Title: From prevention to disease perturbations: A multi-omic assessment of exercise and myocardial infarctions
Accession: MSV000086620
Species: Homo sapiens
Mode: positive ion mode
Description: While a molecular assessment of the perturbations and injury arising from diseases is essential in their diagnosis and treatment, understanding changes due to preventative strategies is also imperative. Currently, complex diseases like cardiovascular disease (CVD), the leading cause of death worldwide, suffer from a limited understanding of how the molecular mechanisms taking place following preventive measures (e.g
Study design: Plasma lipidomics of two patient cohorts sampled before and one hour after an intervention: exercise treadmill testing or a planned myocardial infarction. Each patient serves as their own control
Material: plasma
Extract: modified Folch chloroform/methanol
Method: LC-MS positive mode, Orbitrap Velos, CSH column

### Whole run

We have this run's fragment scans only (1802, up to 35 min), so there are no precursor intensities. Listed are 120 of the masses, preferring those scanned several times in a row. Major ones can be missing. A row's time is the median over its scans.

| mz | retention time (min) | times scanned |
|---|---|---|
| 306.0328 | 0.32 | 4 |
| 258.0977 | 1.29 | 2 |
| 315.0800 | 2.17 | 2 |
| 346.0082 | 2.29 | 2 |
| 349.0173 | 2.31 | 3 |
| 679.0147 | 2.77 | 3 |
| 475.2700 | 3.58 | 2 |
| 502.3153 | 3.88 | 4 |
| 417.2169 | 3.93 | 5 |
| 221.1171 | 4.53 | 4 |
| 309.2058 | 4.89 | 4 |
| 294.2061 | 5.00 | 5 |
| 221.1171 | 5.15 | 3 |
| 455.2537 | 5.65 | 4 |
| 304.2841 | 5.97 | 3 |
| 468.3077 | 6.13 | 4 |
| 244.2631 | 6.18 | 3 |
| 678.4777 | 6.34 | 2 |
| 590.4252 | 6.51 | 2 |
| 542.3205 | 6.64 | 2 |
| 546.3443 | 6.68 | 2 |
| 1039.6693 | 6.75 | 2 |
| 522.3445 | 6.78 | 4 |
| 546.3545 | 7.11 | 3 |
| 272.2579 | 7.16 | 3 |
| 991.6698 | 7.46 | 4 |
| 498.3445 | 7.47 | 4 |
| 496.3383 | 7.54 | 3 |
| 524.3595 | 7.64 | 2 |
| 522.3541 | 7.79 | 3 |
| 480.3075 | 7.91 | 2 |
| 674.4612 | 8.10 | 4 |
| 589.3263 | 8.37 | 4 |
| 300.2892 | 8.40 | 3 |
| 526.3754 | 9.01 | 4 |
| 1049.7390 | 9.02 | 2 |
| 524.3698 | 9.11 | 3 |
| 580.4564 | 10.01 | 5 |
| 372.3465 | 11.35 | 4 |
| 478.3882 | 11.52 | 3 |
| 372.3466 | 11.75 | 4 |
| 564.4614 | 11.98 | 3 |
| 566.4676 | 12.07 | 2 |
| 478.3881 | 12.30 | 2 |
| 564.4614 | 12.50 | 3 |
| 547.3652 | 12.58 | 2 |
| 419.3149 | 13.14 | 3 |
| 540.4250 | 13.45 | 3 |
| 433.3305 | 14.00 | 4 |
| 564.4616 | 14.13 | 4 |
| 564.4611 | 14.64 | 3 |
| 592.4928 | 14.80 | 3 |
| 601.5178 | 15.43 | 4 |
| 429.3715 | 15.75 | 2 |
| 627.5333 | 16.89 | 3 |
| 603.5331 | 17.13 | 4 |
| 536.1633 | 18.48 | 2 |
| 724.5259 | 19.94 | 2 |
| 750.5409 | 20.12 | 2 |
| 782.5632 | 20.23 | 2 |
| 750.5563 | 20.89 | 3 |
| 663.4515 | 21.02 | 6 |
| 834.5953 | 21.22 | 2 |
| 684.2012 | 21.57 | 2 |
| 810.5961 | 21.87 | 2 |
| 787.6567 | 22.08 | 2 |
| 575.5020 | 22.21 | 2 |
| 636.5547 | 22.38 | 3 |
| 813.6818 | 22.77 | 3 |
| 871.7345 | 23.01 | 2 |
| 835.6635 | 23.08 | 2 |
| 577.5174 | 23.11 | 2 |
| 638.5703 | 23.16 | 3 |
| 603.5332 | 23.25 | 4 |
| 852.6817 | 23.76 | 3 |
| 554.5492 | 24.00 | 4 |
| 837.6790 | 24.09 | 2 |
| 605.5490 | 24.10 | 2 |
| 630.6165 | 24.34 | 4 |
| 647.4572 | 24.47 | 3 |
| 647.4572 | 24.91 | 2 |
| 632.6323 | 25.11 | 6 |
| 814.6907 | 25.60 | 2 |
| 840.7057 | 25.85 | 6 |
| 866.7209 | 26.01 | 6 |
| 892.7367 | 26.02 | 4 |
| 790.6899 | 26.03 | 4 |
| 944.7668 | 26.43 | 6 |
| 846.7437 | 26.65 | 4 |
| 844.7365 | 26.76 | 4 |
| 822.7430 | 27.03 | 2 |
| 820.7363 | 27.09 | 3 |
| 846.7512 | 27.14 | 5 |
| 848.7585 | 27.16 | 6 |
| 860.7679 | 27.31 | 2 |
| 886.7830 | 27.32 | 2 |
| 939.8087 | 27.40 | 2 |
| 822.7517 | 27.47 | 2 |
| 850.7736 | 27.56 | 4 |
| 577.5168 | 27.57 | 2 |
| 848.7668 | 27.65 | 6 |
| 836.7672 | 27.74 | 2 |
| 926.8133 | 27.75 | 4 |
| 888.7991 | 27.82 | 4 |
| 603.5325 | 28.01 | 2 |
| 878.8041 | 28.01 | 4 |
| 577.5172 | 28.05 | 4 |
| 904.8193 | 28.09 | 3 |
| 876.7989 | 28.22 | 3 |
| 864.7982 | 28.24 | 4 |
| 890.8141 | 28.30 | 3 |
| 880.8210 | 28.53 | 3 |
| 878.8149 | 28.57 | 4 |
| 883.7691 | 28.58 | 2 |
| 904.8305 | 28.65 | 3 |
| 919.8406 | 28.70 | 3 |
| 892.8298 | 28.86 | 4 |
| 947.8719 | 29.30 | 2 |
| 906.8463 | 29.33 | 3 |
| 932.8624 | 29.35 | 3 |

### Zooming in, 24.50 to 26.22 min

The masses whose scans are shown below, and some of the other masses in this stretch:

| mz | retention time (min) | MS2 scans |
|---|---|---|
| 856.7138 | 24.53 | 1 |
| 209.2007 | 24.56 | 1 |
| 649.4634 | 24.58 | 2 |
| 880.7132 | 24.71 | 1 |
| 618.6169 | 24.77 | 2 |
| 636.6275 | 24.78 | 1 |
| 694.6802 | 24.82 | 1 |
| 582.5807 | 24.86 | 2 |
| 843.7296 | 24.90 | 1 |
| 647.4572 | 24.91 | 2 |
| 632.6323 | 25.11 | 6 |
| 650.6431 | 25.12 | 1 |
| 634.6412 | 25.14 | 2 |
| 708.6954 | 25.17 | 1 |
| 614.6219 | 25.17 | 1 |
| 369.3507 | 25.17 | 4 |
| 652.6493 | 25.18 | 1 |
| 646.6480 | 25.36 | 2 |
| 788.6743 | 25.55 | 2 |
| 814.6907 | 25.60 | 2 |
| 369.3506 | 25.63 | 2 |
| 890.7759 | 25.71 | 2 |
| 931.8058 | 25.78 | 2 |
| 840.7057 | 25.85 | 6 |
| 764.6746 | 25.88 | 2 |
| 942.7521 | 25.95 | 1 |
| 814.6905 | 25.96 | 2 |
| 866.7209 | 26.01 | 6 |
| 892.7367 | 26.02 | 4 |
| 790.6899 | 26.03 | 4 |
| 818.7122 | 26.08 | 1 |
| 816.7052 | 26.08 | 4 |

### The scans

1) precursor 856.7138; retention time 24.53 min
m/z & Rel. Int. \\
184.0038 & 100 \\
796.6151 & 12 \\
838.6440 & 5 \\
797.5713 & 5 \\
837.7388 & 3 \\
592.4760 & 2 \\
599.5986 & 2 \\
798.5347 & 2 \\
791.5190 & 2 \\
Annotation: Ion formula probably C50H99NO7P+. This scan alone may not settle the call.

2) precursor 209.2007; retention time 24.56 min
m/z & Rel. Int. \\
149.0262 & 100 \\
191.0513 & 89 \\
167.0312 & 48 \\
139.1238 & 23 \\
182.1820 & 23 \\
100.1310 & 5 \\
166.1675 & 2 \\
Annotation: Composition C13H25N2+; not identified further. This scan alone may not settle the call. Much of the strong signal is not assigned to this ion.

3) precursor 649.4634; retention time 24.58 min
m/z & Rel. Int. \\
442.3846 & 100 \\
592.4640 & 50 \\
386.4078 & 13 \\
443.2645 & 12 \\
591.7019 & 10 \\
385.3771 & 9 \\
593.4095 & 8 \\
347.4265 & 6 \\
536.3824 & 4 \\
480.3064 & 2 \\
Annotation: Ion formula probably C42H64O3P+. What was isolated is the M+2 isotope of that ion.

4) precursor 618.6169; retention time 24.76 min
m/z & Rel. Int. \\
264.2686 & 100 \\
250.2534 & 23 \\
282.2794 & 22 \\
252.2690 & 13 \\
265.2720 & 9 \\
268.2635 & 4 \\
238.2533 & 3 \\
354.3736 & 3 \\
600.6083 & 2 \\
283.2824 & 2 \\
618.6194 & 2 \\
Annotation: Composition C41H80NO2+; not identified further.
Assigned peaks:
618.6194: C41H80NO2+ (precursor)
282.2794: C18H36NO+
268.2635: C17H34NO+
264.2686: C18H34N+
252.2690: C17H34N+
250.2534: C17H32N+

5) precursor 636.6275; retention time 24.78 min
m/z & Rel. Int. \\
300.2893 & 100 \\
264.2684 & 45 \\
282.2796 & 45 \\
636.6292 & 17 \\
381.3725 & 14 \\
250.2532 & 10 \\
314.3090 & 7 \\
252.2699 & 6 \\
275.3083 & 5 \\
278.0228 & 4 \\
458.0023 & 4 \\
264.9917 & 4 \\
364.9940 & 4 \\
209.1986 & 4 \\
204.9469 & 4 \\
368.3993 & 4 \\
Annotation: The fragments point to ceramide: Cer 18:1;O2/23:0, C41H81NO3, [M+H]+. Double-bond positions are not determined.
Assigned peaks:
636.6292: C41H82NO3+ (precursor)
381.3725: C25H49O2+
300.2893: C18H38NO2+
282.2796: C18H36NO+
264.2684: C18H34N+
250.2532: C17H32N+

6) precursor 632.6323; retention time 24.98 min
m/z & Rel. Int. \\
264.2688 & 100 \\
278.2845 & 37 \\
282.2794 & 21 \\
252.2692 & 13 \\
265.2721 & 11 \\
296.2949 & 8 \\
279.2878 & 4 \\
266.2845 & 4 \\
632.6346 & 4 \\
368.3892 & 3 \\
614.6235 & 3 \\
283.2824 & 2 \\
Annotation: Lipid: Cer 42:1;O2 (C42H83NO3, [M+H-H2O]+). Sum composition; the individual chains are not resolved.
Assigned peaks:
632.6346: C42H82NO2+ (precursor)
296.2949: C19H38NO+
282.2794: C18H36NO+
278.2845: C19H36N+
264.2688: C18H34N+
252.2692: C17H34N+

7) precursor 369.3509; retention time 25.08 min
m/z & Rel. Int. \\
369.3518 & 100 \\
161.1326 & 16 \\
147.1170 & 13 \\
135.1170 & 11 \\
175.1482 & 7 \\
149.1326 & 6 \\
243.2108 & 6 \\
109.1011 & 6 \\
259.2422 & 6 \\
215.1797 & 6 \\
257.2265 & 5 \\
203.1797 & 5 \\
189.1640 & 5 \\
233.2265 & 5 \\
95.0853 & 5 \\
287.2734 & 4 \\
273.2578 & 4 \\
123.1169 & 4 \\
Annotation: Composition C27H45+; not identified further. Likely class: Steroids and steroid derivatives.
Assigned peaks:
369.3518: C27H45+ (precursor)
287.2734: C21H35+
273.2578: C20H33+
259.2422: C19H31+
257.2265: C19H29+
243.2108: C18H27+
233.2265: C17H29+
215.1797: C16H23+
203.1797: C15H23+
189.1640: C14H21+
175.1482: C13H19+
161.1326: C12H17+
149.1326: C11H17+
147.1170: C11H15+
135.1170: C10H15+
123.1169: C9H15+
109.1011: C8H13+
95.0853: C7H11+

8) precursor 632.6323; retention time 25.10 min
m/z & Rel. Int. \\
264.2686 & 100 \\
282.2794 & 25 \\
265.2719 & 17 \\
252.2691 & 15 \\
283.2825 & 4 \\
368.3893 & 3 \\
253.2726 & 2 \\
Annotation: The fragments point to ceramide: Cer 18:1;O2/24:0, C42H83NO3, [M+H-H2O]+. Double-bond positions are not determined.
Assigned peaks:
282.2794: C18H36NO+
264.2686: C18H34N+
252.2691: C17H34N+

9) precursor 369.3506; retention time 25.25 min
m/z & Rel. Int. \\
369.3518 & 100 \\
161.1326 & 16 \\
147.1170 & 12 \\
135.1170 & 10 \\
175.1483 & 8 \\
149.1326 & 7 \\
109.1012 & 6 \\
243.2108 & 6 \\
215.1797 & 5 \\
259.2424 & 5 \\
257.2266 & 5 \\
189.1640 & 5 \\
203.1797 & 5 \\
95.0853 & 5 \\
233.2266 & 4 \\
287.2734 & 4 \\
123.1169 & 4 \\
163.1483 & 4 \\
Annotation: Composition C27H45+; not identified further. Likely class: Steroids and steroid derivatives.
Assigned peaks:
369.3518: C27H45+ (precursor)
287.2734: C21H35+
259.2424: C19H31+
257.2266: C19H29+
243.2108: C18H27+
233.2266: C17H29+
215.1797: C16H23+
203.1797: C15H23+
189.1640: C14H21+
175.1483: C13H19+
163.1483: C12H19+
161.1326: C12H17+
149.1326: C11H17+
147.1170: C11H15+
135.1170: C10H15+
123.1169: C9H15+
109.1012: C8H13+
95.0853: C7H11+

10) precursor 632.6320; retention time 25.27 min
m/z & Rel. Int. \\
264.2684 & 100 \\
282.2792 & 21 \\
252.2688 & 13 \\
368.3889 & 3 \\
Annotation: Lipid: Cer 18:1;O2/24:0 (C42H83NO3, [M+H-H2O]+). Double-bond positions are not determined.
Assigned peaks:
282.2792: C18H36NO+
264.2684: C18H34N+
252.2688: C17H34N+

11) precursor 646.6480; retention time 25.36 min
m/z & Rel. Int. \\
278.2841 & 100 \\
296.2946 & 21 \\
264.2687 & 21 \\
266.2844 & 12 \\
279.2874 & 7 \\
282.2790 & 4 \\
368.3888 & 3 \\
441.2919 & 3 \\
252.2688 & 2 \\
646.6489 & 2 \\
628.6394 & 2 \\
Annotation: Composition C43H84NO2+; not identified further.
Assigned peaks:
646.6489: C43H84NO2+ (precursor)
296.2946: C19H38NO+
282.2790: C18H36NO+
278.2841: C19H36N+
266.2844: C18H36N+
264.2687: C18H34N+

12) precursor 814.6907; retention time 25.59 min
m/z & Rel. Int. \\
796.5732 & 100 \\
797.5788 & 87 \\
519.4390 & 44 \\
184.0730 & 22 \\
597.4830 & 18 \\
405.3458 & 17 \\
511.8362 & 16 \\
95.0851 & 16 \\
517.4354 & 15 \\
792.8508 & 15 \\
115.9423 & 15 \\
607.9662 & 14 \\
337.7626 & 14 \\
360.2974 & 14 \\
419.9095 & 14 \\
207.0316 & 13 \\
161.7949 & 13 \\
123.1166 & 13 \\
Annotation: Ion formula probably C51H92NO6+.

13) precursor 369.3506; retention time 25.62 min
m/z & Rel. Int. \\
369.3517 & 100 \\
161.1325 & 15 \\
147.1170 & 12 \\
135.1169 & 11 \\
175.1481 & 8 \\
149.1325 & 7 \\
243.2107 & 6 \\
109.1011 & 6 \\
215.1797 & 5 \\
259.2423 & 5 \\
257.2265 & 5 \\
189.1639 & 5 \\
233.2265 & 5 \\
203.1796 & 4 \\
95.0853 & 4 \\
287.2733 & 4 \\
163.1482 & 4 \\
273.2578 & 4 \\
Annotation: Composition C27H45+; not identified further. Likely class: Steroids and steroid derivatives.
Assigned peaks:
369.3517: C27H45+ (precursor)
287.2733: C21H35+
273.2578: C20H33+
259.2423: C19H31+
257.2265: C19H29+
243.2107: C18H27+
233.2265: C17H29+
215.1797: C16H23+
203.1796: C15H23+
189.1639: C14H21+
175.1481: C13H19+
163.1482: C12H19+
161.1325: C12H17+
149.1325: C11H17+
147.1170: C11H15+
135.1169: C10H15+
109.1011: C8H13+
95.0853: C7H11+

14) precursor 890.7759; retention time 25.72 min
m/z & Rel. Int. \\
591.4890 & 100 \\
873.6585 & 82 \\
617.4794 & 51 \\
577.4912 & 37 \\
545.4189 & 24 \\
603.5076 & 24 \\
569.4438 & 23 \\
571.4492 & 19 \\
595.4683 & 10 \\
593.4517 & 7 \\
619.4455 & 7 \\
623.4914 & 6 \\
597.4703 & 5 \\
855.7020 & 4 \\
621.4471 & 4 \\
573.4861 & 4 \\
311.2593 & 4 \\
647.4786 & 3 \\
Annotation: Ion formula probably C55H104NO7+. This scan alone may not settle the call.

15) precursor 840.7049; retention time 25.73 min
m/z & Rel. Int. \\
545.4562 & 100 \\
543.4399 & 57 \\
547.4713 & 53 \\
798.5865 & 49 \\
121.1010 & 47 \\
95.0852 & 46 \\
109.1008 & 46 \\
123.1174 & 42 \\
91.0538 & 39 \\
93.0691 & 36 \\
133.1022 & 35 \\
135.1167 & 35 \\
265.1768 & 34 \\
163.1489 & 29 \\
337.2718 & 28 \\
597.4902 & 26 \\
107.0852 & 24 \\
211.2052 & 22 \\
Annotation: triacylglycerol; TG 50:6; C53H90O6; [M+NH4]+.
Assigned peaks:
547.4713: C35H63O4+
545.4562: C35H61O4+
543.4399: C35H59O4+
211.2052: C14H27O+
163.1489: C12H19+
135.1167: C10H15+
123.1174: C9H15+
121.1010: C9H13+
109.1008: C8H13+
107.0852: C8H11+
95.0852: C7H11+
93.0691: C7H9+
91.0538: C7H7+

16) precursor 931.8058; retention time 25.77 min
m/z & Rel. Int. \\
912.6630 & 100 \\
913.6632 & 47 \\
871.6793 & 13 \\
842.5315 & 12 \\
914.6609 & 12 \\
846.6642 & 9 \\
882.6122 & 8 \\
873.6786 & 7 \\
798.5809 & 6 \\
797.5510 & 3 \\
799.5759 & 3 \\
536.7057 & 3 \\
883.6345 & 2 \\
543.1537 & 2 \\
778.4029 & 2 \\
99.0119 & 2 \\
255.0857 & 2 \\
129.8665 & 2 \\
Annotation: Ion formula probably C57H107N2O7+. Another ion of the same compound would help confirm this.

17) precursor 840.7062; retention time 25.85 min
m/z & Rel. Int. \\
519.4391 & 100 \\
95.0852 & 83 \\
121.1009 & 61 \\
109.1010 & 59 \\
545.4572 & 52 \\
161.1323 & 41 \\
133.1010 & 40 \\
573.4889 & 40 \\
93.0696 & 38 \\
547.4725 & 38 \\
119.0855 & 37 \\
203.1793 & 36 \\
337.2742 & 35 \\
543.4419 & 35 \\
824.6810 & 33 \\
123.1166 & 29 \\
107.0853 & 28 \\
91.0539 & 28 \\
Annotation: Lipid: TG 50:6 (C53H90O6, [M+NH4]+). Only the total of carbons and double bonds is known.
Assigned peaks:
573.4889: C37H65O4+
547.4725: C35H63O4+
545.4572: C35H61O4+
543.4419: C35H59O4+
519.4391: C33H59O4+
337.2742: C21H37O3+
203.1793: C15H23+
161.1323: C12H17+
133.1010: C10H13+
123.1166: C9H15+
121.1009: C9H13+
119.0855: C9H11+
109.1010: C8H13+
107.0853: C8H11+
95.0852: C7H11+
93.0696: C7H9+
91.0539: C7H7+

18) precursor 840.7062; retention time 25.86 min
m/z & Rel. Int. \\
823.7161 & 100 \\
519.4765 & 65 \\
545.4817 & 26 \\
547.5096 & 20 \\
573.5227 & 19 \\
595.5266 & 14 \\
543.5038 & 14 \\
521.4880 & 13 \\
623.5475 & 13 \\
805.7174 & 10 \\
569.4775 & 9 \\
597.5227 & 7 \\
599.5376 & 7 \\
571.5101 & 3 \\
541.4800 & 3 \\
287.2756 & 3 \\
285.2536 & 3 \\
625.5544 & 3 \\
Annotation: Composition C53H94NO6+; not identified further. Likely class: Glycerolipids. This scan alone may not settle the call.
Assigned peaks:
599.5376: C40H71O3+
597.5227: C40H69O3+
595.5266: C37H71O5+
573.5227: C38H69O3+
569.4775: C34H65O6+
547.5096: C36H67O3+
545.4817: C35H63NO3+•
519.4765: C34H63O3+

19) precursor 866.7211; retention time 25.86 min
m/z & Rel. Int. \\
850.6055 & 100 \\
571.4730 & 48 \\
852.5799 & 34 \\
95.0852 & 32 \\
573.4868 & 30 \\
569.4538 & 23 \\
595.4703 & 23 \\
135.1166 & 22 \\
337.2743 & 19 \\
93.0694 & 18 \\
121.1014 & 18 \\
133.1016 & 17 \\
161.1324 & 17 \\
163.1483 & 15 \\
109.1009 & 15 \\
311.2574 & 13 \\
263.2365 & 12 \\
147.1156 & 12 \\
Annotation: Level 3: TG 52:7 | C55H92O6 | [M+NH4]+. Only the total of carbons and double bonds is known.
Assigned peaks:
595.4703: C39H63O4+
573.4868: C37H65O4+
571.4730: C37H63O4+
569.4538: C37H61O4+
337.2743: C21H37O3+
311.2574: C19H35O3+
263.2365: C18H31O+
163.1483: C12H19+
161.1324: C12H17+
135.1166: C10H15+
133.1016: C10H13+
121.1014: C9H13+
109.1009: C8H13+
95.0852: C7H11+
93.0694: C7H9+

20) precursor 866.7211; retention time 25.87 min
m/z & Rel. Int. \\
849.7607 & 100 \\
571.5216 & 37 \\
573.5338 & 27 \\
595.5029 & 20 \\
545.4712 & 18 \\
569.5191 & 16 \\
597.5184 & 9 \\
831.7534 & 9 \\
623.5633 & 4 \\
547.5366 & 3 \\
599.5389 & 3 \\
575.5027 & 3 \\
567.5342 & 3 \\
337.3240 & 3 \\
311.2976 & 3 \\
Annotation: Ion formula probably C55H96NO6+.

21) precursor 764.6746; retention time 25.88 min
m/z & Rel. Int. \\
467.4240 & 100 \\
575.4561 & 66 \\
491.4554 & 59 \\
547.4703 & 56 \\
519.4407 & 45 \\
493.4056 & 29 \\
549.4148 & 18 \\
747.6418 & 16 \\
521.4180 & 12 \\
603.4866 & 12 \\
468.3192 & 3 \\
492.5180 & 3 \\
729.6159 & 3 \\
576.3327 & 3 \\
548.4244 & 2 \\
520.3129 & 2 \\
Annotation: Composition C47H90NO6+; not identified further. Much of the strong signal is not assigned to this ion.

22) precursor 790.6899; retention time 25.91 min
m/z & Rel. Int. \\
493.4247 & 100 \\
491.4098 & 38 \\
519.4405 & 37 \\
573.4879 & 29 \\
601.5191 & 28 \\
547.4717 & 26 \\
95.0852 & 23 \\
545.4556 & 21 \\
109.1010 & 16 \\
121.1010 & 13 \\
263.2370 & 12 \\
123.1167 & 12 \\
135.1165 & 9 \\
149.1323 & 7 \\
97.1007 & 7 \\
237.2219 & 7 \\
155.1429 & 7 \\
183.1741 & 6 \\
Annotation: triacylglycerol; TG 46:3; C49H88O6; [M+NH4]+.
Assigned peaks:
601.5191: C39H69O4+
573.4879: C37H65O4+
547.4717: C35H63O4+
545.4556: C35H61O4+
519.4405: C33H59O4+
493.4247: C31H57O4+
491.4098: C31H55O4+
263.2370: C18H31O+
237.2219: C16H29O+
183.1741: C12H23O+
155.1429: C10H19O+
149.1323: C11H17+
135.1165: C10H15+
123.1167: C9H15+
121.1010: C9H13+
109.1010: C8H13+
97.1007: C7H13+
95.0852: C7H11+

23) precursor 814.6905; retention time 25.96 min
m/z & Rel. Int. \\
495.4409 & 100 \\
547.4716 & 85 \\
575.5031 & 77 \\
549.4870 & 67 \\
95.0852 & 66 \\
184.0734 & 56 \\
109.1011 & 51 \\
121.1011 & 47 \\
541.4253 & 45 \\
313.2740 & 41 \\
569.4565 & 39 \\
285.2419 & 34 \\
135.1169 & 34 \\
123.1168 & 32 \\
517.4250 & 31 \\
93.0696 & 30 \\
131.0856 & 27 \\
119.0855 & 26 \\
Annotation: [M+NH4]+ of TG 48:5, C51H88O6 (rule-based lipid annotation).
Assigned peaks:
575.5031: C37H67O4+
569.4565: C37H61O4+
549.4870: C35H65O4+
547.4716: C35H63O4+
541.4253: C35H57O4+
517.4250: C33H57O4+
495.4409: C31H59O4+
313.2740: C19H37O3+
285.2419: C17H33O3+
135.1169: C10H15+
131.0856: C10H11+
123.1168: C9H15+
121.1011: C9H13+
119.0855: C9H11+
109.1011: C8H13+
95.0852: C7H11+
93.0696: C7H9+

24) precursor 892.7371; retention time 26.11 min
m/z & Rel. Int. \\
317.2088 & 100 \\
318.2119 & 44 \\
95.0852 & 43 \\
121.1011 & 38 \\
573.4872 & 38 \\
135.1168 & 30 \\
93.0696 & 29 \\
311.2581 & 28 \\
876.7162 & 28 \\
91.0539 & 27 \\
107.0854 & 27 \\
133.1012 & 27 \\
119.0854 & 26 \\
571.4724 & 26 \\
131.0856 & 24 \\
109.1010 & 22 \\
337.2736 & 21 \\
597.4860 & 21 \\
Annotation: [M+NH4]+ of TG 54:8, C57H94O6 (rule-based lipid annotation). Only the total of carbons and double bonds is known.
Assigned peaks:
876.7162: C57H96O6+•
597.4860: C39H65O4+
573.4872: C37H65O4+
571.4724: C37H63O4+
337.2736: C21H37O3+
311.2581: C19H35O3+
135.1168: C10H15+
133.1012: C10H13+
131.0856: C10H11+
121.1011: C9H13+
119.0854: C9H11+
109.1010: C8H13+
107.0854: C8H11+
95.0852: C7H11+
93.0696: C7H9+
91.0539: C7H7+

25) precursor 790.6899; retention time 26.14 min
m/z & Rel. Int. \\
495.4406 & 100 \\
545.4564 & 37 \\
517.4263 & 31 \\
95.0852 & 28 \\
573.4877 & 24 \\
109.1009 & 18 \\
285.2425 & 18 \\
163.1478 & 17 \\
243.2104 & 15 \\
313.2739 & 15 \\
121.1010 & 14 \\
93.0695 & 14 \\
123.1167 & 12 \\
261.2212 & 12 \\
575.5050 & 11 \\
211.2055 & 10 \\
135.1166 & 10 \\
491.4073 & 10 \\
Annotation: [M+NH4]+ of TG 46:3, C49H88O6 (rule-based lipid annotation).
Assigned peaks:
575.5050: C37H67O4+
573.4877: C37H65O4+
545.4564: C35H61O4+
517.4263: C33H57O4+
495.4406: C31H59O4+
491.4073: C31H55O4+
313.2739: C19H37O3+
285.2425: C17H33O3+
261.2212: C18H29O+
243.2104: C18H27+
211.2055: C14H27O+
163.1478: C12H19+
135.1166: C10H15+
123.1167: C9H15+
121.1010: C9H13+
109.1009: C8H13+
95.0852: C7H11+
93.0695: C7H9+

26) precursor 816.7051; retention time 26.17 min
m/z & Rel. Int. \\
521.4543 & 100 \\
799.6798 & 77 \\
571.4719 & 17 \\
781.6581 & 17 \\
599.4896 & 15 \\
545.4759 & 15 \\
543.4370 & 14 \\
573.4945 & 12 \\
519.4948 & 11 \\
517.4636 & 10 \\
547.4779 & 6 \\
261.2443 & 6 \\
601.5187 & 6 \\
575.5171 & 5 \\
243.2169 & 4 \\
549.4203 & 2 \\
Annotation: Likely formula C51H90O6 ([M+NH4]+, ion C51H94NO6+).
Assigned peaks:
799.6798: C51H91O6+
601.5187: C39H69O4+
599.4896: C38H65NO4+•
571.4719: C37H63O4+
545.4759: C32H65O6+
521.4543: C33H61O4+

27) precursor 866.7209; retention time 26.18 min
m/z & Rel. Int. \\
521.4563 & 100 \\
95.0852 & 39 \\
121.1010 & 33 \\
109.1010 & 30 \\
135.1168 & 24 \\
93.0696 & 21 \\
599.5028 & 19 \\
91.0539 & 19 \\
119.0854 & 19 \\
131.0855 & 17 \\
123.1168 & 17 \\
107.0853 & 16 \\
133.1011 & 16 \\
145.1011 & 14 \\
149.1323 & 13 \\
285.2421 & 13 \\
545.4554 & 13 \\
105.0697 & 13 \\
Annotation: [M+NH4]+ of TG 52:7, C55H92O6 (rule-based lipid annotation).
Assigned peaks:
599.5028: C39H67O4+
545.4554: C35H61O4+
521.4563: C33H61O4+
285.2421: C17H33O3+
149.1323: C11H17+
145.1011: C11H13+
135.1168: C10H15+
133.1011: C10H13+
131.0855: C10H11+
123.1168: C9H15+
121.1010: C9H13+
119.0854: C9H11+
109.1010: C8H13+
107.0853: C8H11+
105.0697: C8H9+
95.0852: C7H11+
93.0696: C7H9+
91.0539: C7H7+

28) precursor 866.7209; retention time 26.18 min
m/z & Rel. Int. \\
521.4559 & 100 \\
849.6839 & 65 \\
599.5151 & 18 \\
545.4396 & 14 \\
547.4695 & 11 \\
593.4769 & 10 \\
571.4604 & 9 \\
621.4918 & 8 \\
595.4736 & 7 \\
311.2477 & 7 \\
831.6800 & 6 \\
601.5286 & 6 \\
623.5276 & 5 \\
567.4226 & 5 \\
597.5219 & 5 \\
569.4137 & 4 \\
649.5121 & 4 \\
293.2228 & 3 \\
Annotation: Likely formula C55H92O6 ([M+NH4]+, ion C55H96NO6+). Likely class: Glycerolipids.
Assigned peaks:
597.5219: C40H69O3+
595.4736: C39H63O4+
593.4769: C36H65O6+
547.4695: C35H63O4+
521.4559: C33H61O4+

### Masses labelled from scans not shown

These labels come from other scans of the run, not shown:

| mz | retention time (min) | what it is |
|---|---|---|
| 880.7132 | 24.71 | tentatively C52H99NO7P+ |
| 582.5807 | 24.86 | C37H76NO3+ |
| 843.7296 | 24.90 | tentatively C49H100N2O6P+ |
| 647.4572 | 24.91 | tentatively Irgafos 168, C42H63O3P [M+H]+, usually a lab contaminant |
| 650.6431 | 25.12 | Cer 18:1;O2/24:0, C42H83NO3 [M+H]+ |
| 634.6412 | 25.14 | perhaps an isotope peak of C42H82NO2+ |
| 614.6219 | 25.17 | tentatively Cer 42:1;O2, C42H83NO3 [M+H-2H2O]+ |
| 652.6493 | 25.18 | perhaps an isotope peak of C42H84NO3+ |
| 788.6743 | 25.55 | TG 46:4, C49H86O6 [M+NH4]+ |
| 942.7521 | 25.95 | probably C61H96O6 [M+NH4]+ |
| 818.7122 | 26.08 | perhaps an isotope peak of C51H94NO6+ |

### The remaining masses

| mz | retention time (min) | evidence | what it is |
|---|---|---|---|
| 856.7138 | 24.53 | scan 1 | tentatively C50H99NO7P+ |
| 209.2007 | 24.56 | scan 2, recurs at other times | probably C13H25N2+ (the spectrum may be mixed) (perhaps background, or a peak's tail) |
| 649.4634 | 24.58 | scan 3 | perhaps an isotope peak of C42H64O3P+ |
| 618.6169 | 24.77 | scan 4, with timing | probably [M+H-H2O]+ of the molecule that gives 636.6275 (Cer 18:1;O2/23:0) |
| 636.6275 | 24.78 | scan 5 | Cer 18:1;O2/23:0, C41H81NO3 [M+H]+ |
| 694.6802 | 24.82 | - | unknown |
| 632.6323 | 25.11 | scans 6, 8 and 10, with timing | probably [M+H-H2O]+ of the molecule that gives 650.6431 (Cer 18:1;O2/24:0) |
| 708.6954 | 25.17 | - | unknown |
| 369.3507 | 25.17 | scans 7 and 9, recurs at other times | C27H45+ (perhaps background, or a peak's tail) |
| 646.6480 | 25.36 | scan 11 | C43H84NO2+ |
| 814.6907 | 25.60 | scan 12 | tentatively C51H92NO6+ |
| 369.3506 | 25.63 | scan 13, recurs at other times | C27H45+ (perhaps background, or a peak's tail) |
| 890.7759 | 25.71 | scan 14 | tentatively C55H104NO7+ |
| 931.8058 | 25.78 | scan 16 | tentatively C57H107N2O7+ |
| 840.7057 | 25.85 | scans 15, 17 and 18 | TG 50:6, C53H90O6 [M+NH4]+ |
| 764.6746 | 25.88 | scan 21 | probably C47H90NO6+ (the spectrum may be mixed) |
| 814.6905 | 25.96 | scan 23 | TG 48:5, C51H88O6 [M+NH4]+ |
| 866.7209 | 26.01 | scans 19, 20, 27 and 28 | TG 52:7, C55H92O6 [M+NH4]+ |
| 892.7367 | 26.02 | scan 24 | TG 54:8, C57H94O6 [M+NH4]+ |
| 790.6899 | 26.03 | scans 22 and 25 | TG 46:3, C49H88O6 [M+NH4]+ |
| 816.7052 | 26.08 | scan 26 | probably C51H90O6 [M+NH4]+ |

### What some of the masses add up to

- At 24.78 min, 2 masses probably come from one molecule, Cer 18:1;O2/23:0 (C41H81NO3): 636.6275 [M+H]+ and 618.6169 [M+H-H2O]+.
- At 25.12 min, 2 masses probably come from one molecule, Cer 18:1;O2/24:0 (C42H83NO3): 650.6431 [M+H]+ and 632.6323 [M+H-H2O]+.